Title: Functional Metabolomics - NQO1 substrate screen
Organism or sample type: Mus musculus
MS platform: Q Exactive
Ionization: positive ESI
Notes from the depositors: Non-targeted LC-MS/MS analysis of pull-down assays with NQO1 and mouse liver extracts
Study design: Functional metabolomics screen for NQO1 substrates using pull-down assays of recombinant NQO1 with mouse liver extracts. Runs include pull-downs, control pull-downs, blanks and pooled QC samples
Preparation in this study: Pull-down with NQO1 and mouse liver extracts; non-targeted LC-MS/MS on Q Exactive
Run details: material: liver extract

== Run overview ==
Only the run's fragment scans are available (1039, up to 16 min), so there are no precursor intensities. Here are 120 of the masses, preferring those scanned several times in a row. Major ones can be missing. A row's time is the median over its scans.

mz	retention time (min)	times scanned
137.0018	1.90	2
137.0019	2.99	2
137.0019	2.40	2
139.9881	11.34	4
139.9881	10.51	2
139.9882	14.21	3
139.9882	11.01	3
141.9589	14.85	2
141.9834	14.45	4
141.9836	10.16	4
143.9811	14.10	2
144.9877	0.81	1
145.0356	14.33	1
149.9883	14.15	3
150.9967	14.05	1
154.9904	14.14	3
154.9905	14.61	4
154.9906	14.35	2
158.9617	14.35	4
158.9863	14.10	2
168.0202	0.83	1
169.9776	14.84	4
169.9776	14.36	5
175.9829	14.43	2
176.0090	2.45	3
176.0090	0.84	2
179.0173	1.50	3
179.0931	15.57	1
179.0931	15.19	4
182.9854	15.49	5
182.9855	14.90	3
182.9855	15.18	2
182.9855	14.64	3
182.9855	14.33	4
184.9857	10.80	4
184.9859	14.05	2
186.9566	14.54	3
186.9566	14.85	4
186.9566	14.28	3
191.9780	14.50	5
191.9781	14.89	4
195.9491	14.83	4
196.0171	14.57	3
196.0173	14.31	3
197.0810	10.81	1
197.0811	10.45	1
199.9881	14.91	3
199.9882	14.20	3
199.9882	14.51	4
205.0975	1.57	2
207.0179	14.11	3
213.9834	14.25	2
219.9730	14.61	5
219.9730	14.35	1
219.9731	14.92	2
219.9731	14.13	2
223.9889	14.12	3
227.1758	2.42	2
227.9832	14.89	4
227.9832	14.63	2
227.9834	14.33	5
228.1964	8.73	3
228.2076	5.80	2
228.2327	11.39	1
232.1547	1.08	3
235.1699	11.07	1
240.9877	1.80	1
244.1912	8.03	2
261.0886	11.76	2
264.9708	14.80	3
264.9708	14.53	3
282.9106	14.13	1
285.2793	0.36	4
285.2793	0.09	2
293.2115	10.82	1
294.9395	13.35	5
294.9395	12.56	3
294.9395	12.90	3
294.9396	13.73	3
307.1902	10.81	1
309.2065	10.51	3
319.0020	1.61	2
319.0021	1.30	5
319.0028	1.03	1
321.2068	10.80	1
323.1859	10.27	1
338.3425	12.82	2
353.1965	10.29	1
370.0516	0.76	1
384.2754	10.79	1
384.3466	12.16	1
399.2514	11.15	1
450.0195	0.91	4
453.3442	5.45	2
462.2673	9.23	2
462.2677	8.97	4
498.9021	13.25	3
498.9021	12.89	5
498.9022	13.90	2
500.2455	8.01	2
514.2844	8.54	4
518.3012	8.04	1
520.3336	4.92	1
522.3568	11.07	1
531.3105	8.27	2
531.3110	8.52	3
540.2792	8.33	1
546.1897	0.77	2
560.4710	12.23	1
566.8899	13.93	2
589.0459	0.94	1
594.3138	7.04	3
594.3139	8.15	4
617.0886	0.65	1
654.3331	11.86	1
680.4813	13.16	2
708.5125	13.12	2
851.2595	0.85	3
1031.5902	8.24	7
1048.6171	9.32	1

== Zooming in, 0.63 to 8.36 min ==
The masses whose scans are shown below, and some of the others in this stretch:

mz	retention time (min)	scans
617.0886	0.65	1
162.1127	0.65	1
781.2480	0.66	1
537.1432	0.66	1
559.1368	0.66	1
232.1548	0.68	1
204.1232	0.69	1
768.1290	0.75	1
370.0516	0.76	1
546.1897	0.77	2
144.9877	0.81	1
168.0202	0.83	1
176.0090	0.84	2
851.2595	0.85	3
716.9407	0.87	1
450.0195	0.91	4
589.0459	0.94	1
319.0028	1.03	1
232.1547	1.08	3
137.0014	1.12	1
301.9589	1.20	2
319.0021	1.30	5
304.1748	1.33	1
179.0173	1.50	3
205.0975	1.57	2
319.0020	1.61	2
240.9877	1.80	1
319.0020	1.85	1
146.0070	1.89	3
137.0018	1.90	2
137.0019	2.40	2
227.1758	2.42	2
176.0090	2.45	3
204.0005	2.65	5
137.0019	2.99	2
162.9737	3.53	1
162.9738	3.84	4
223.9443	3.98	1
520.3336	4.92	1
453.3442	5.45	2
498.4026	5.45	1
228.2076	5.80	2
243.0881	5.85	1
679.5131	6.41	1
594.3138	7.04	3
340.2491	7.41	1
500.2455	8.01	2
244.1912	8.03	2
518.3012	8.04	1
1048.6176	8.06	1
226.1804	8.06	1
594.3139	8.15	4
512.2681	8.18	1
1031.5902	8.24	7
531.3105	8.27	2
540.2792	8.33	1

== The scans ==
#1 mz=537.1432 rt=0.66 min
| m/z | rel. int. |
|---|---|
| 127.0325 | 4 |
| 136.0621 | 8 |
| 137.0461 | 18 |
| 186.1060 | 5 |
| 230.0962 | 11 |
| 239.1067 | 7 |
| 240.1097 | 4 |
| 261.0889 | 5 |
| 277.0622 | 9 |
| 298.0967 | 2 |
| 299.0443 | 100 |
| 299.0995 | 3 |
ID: Unassigned.

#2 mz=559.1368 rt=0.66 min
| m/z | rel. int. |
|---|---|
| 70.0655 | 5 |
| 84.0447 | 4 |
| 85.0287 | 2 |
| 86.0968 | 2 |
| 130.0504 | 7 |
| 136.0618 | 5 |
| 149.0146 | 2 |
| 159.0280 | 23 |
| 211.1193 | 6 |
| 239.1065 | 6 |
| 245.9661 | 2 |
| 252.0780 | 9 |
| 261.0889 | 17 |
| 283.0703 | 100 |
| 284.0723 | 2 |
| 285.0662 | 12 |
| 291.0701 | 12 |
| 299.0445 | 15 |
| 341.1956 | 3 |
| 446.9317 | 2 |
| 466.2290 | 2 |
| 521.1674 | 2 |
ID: No confident match or formula.

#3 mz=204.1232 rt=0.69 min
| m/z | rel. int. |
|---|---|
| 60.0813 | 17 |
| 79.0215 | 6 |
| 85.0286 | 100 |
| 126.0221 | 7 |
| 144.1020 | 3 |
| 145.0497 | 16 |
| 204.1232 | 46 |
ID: Ion formula C9H18NO4+; adduct and structure open.
Fragment ions:
  60.0813 = C3H10N+
  85.0286 = C4H5O2+
  145.0497 = C6H9O4+ (C3H9N lost)
  204.1232 = precursor

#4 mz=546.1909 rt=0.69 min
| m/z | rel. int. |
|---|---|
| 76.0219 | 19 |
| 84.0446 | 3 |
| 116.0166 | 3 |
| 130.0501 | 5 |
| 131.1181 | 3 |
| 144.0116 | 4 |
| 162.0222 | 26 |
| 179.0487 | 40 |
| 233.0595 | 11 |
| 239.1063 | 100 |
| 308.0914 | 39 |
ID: Candidate ion formulas, none certain: C26H32N3O8S+, score 0.26.

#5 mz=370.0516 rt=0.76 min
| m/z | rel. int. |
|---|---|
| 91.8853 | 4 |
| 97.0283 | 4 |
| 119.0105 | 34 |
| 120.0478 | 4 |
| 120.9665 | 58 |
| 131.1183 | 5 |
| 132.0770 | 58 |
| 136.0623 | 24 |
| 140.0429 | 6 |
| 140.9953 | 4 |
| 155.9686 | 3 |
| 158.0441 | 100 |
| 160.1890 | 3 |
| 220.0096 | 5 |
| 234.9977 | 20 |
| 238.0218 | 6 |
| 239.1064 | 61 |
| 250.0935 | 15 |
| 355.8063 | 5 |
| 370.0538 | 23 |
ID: Ion C10H14N5NaO7P+, likely [M+Na]+ of C10H14N5O7P; structure open.
Fragment ions:
  97.0283 = C5H5O2+
  119.0105 = C5H4NaO2+
  132.0770 = C4H10N3O2+
  136.0623 = C5H6N5+
  140.0429 = C3H7N3NaO2+
  234.9977 = C5H9NaO7P+
  370.0538 = precursor

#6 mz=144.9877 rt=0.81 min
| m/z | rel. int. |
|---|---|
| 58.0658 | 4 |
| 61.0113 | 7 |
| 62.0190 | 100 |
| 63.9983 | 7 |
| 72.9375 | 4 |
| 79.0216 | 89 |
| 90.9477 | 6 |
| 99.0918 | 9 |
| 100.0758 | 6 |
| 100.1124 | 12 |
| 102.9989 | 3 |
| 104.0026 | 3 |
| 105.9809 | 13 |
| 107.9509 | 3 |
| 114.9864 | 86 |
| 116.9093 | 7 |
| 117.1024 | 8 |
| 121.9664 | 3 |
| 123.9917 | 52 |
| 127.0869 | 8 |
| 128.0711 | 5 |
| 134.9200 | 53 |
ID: No annotation.

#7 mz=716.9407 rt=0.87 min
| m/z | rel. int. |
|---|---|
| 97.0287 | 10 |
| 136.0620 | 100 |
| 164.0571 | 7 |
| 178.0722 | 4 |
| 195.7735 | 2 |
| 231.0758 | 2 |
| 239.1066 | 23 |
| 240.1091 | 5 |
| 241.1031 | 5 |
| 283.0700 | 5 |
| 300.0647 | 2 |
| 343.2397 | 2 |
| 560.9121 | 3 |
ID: No confident match or formula.

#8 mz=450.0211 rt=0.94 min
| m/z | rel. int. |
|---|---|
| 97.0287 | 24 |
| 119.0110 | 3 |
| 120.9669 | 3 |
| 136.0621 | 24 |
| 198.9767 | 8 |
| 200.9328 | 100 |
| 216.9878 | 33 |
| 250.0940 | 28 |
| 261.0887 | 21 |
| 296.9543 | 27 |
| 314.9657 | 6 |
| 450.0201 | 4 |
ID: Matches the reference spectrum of Adenosine 5'-diphosphate. Formula C10H15N5O10P2, ion [M+Na]+, structure Nc1ncnc2c1ncn2C1OC(COP(=O)(O)OP(=O)(O)O)C(O)C1O.
Fragment ions:
  97.0287 = C5H5O2+
  136.0621 = C5H6N5+ protonated adenine
  198.9767 = C5H5NaO5P+
  216.9878 = C5H7NaO6P+
  450.0201 = precursor

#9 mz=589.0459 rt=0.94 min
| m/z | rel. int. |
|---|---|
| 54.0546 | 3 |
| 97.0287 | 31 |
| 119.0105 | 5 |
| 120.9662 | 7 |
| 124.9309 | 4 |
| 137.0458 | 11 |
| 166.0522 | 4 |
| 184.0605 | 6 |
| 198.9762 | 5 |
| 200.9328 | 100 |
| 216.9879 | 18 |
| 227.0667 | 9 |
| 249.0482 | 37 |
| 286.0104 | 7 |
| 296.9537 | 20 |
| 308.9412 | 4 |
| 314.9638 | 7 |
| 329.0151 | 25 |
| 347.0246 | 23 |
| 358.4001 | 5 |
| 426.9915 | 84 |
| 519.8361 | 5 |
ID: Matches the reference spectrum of Uridine diphosphate glucose. Formula C15H24N2O17P2, ion [M+Na]+, structure O=c1ccn(C2OC(COP(=O)(O)OP(=O)(O)OC3OC(CO)C(O)C(O)C3O)C(O)C2O)c(=O)[nH]1. Isomers are not excluded.
Fragment ions:
  97.0287 = C5H5O2+
  119.0105 = C5H4NaO2+
  184.0605 = C8H10NO4+
  216.9879 = C5H7NaO6P+
  227.0667 = C9H11N2O5+

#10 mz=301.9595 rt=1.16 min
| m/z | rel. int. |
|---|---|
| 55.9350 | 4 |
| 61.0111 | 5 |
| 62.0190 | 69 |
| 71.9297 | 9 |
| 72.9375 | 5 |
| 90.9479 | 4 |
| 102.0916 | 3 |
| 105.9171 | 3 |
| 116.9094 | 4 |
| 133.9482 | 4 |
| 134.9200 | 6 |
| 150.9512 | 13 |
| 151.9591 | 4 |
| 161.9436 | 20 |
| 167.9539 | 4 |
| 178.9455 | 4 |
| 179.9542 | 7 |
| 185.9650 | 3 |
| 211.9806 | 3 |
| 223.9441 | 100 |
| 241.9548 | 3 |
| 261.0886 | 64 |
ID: Reads as inorganic or metal-containing ion.

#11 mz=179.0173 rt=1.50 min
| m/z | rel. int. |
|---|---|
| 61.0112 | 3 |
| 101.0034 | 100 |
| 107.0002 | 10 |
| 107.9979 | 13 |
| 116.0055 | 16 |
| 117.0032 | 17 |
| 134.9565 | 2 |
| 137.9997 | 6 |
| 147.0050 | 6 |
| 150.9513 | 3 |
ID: Ion formula probably C4H12NaO2S2+.
Fragment ions:
  101.0034 = C2H6NaOS+ (C2H6OS lost)

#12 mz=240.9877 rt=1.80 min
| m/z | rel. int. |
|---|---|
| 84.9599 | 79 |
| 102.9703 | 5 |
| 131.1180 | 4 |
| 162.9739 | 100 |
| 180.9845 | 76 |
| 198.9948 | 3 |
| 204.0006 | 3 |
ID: Reads as inorganic or metal-containing ion.

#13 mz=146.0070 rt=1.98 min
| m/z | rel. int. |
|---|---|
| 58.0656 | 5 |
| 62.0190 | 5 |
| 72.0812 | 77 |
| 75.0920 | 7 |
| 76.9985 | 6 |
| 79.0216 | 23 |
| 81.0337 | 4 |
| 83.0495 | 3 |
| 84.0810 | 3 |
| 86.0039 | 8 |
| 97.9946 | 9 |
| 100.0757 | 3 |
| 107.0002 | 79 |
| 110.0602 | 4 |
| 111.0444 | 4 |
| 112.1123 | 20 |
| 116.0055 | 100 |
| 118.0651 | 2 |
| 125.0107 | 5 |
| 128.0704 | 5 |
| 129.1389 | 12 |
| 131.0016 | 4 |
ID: No annotation.

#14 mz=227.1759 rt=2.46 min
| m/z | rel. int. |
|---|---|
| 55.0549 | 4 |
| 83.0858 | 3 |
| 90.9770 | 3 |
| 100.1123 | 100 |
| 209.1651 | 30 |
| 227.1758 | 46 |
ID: Ion formula C12H23N2O2+; adduct and structure open.
Fragment ions:
  100.1123 = C6H14N+
  209.1651 = C12H21N2O+ (H2O lost)
  227.1758 = precursor

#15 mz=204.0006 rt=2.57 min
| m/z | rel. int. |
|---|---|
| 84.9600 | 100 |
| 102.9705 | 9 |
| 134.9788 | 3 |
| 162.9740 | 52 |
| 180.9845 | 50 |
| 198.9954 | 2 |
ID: Reads as inorganic or metal-containing ion.

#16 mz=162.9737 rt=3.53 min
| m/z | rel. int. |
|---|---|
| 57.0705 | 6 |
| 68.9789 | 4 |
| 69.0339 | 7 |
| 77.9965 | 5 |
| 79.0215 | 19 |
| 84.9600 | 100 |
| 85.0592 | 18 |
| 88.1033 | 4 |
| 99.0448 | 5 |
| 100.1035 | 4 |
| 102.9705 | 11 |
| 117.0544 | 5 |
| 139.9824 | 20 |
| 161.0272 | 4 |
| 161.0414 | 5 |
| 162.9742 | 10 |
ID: Not annotated.

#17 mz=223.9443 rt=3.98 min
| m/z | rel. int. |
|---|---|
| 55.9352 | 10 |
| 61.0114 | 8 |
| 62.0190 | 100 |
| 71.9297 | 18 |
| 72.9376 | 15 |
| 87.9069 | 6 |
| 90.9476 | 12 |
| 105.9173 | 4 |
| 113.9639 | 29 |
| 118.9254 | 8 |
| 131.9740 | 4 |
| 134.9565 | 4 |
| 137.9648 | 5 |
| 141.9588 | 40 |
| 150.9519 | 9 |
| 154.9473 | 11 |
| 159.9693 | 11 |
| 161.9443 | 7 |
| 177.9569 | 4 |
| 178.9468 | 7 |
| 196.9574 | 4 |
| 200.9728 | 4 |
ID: Reads as inorganic or metal-containing ion.

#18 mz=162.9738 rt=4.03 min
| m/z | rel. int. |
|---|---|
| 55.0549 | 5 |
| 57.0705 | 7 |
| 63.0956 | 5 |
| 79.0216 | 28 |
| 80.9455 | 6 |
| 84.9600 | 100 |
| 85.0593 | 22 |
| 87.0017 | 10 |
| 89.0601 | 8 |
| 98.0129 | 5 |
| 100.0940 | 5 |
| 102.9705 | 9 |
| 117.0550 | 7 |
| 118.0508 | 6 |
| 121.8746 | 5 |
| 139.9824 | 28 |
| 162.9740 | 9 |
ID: No annotation.

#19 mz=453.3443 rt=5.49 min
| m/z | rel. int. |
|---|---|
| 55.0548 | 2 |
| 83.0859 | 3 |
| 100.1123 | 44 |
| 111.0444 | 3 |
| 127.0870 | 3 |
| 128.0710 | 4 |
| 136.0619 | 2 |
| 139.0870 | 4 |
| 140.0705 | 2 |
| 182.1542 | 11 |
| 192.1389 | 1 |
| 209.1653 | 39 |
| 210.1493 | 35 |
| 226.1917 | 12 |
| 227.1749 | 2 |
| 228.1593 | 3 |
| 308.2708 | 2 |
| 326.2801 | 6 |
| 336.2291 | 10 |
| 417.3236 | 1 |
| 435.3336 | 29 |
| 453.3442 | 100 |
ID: Ion formula C24H45N4O4+; adduct and structure open.
Fragment ions:
  55.0548 = C4H7+
  83.0859 = C6H11+
  100.1123 = C6H14N+
  111.0444 = C6H7O2+
  127.0870 = C6H11N2O+
  128.0710 = C6H10NO2+
  139.0870 = C7H11N2O+
  140.0705 = C7H10NO2+
  182.1542 = C11H20NO+
  209.1653 = C12H21N2O+
  210.1493 = C12H20NO2+
  226.1917 = C12H24N3O+
  227.1749 = C12H23N2O2+
  228.1593 = C12H22NO3+
  308.2708 = C18H34N3O+
  326.2801 = C18H36N3O2+
  336.2291 = C18H30N3O3+
  435.3336 = C24H43N4O3+ (H2O lost)
  453.3442 = precursor

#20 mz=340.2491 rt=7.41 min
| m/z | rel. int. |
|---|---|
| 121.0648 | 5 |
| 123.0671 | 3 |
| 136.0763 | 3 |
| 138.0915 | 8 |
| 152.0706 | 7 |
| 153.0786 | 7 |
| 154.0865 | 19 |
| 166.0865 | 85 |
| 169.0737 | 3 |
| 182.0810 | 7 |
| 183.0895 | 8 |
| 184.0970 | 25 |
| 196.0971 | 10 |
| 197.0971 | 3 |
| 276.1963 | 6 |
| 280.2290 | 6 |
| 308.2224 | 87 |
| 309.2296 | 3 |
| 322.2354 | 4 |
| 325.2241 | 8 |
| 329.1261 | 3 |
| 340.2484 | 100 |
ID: Ion C19H34NO4+, likely [M+H]+ of C19H33NO4; structure open.
Chance of each structure for C19H33NO4 [M+H]+:
  COc1c(N)c(CCCCCCCCCCO)c(C)c(O)c1OC (in silico) (0.15)
  other (0.85)
Fragment ions:
  121.0648 = C8H9O+
  138.0915 = C8H12NO+
  152.0706 = C8H10NO2+
  154.0865 = C8H12NO2+
  166.0865 = C9H12NO2+
  182.0810 = C9H12NO3+
  184.0970 = C9H14NO3+
  196.0971 = C10H14NO3+
  276.1963 = C17H26NO2+
  308.2224 = C18H30NO3+ (CH4O lost)
  340.2484 = precursor

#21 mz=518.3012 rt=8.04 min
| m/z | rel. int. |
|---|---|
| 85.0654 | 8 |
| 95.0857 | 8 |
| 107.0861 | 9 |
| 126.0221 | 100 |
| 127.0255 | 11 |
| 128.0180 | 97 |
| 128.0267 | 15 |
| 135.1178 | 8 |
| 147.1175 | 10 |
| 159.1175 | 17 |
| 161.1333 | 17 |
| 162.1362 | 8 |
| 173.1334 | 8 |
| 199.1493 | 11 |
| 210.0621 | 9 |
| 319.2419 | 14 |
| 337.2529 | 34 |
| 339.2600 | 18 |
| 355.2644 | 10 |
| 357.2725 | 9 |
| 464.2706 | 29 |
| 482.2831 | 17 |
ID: Mass differences fit 3 H2O to 464.2706.

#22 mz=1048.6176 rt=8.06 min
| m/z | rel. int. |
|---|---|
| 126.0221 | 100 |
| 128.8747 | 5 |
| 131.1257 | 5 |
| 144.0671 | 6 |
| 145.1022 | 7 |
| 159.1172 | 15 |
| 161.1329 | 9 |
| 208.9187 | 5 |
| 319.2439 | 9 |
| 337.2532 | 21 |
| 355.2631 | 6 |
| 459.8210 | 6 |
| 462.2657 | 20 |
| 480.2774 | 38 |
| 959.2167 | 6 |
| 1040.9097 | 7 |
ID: Ion formula C52H94N3O14S2+; adduct and structure open. This ion alone may not settle the call.
Fragment ions:
  126.0221 = C2H8NO3S+
  145.1022 = C11H13+
  159.1172 = C12H15+
  161.1329 = C12H17+
  355.2631 = C24H35O2+

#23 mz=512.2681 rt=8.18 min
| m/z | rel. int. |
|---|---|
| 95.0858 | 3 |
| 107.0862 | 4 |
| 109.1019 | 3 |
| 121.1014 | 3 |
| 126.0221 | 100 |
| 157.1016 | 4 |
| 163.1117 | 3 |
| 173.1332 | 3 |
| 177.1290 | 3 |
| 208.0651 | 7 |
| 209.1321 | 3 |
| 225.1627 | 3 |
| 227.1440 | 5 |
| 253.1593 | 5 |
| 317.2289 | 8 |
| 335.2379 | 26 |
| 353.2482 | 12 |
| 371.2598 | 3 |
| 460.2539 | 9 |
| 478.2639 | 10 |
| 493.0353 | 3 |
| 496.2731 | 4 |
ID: Ion formula C26H42NO7S+; adduct and structure open. Class: Steroids and steroid derivatives.
Fragment ions:
  126.0221 = C2H8NO3S+
  208.0651 = C7H14NO4S+
  227.1440 = C16H19O+
  253.1593 = C18H21O+
  335.2379 = C24H31O+
  353.2482 = C24H33O2+

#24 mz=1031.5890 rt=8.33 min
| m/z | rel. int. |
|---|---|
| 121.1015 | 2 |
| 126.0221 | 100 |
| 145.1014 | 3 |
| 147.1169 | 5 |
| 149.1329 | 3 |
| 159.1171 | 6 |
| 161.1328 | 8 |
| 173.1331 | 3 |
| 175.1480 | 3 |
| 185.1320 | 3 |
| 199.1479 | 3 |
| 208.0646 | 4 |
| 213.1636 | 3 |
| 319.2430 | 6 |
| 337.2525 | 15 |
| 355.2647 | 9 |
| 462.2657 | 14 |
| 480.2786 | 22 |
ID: Ion formula C52H91N2O14S2+; adduct and structure open.
Fragment ions:
  126.0221 = C2H8NO3S+
  147.1169 = C11H15+
  159.1171 = C12H15+
  161.1328 = C12H17+
  208.0646 = C7H14NO4S+
  355.2647 = C24H35O2+
  462.2657 = C29H36NO4+
  480.2786 = C26H42NO5S+

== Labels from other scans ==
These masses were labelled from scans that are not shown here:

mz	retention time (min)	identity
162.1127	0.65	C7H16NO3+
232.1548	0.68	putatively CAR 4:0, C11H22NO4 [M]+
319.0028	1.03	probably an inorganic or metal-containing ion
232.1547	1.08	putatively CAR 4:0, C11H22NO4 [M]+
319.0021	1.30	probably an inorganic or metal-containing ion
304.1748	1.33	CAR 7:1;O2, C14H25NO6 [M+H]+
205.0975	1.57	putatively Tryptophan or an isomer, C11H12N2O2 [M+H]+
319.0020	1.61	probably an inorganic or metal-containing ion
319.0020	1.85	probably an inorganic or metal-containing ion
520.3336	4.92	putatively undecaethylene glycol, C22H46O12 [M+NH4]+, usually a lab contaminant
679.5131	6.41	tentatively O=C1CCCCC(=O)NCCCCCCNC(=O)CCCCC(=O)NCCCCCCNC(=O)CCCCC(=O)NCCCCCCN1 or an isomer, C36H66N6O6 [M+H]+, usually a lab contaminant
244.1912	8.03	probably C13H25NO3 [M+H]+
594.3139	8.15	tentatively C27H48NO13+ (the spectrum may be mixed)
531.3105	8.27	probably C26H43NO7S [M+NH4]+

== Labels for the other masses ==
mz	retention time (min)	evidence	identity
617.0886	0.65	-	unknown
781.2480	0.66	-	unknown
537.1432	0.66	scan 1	unknown
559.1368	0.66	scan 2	unknown
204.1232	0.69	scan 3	C9H18NO4+
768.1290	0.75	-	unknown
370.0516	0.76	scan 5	probably C10H14N5O7P [M+Na]+
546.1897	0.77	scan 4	unknown
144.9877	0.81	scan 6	unknown
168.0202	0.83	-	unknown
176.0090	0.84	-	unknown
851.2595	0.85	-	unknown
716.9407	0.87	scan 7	unknown
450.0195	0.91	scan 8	putatively Adenosine 5'-diphosphate, C10H15N5O10P2 [M+Na]+
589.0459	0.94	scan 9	putatively Uridine diphosphate glucose or an isomer, C15H24N2O17P2 [M+Na]+
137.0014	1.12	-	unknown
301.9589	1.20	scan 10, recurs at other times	probably an inorganic or metal-containing ion (perhaps background, or a peak's tail)
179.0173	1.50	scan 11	tentatively C4H12NaO2S2+
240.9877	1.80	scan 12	probably an inorganic or metal-containing ion
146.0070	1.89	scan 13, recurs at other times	unknown (perhaps background, or a peak's tail)
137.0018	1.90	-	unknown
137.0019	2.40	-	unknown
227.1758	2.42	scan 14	C12H23N2O2+
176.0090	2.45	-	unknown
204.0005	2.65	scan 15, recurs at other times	probably an inorganic or metal-containing ion (perhaps background, or a peak's tail)
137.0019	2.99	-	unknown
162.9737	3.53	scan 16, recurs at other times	unknown (perhaps background, or a peak's tail)
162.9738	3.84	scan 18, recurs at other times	unknown (perhaps background, or a peak's tail)
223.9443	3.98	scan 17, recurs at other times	probably an inorganic or metal-containing ion (perhaps background, or a peak's tail)
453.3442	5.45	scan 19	C24H45N4O4+
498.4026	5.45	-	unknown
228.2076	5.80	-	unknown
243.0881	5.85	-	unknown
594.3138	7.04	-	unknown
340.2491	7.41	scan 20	probably C19H33NO4 [M+H]+
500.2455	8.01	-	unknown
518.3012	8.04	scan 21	unknown
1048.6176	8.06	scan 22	probably C52H94N3O14S2+
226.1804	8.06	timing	probably [M+H-H2O]+ of the molecule that gives 244.1912 (C13H25NO3)
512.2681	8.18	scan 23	C26H42NO7S+
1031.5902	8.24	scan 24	C52H91N2O14S2+
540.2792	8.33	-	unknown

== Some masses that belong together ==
- At 8.03 min, 2 masses probably come from one molecule, C13H25NO3: 244.1912 [M+H]+ and 226.1804 [M+H-H2O]+.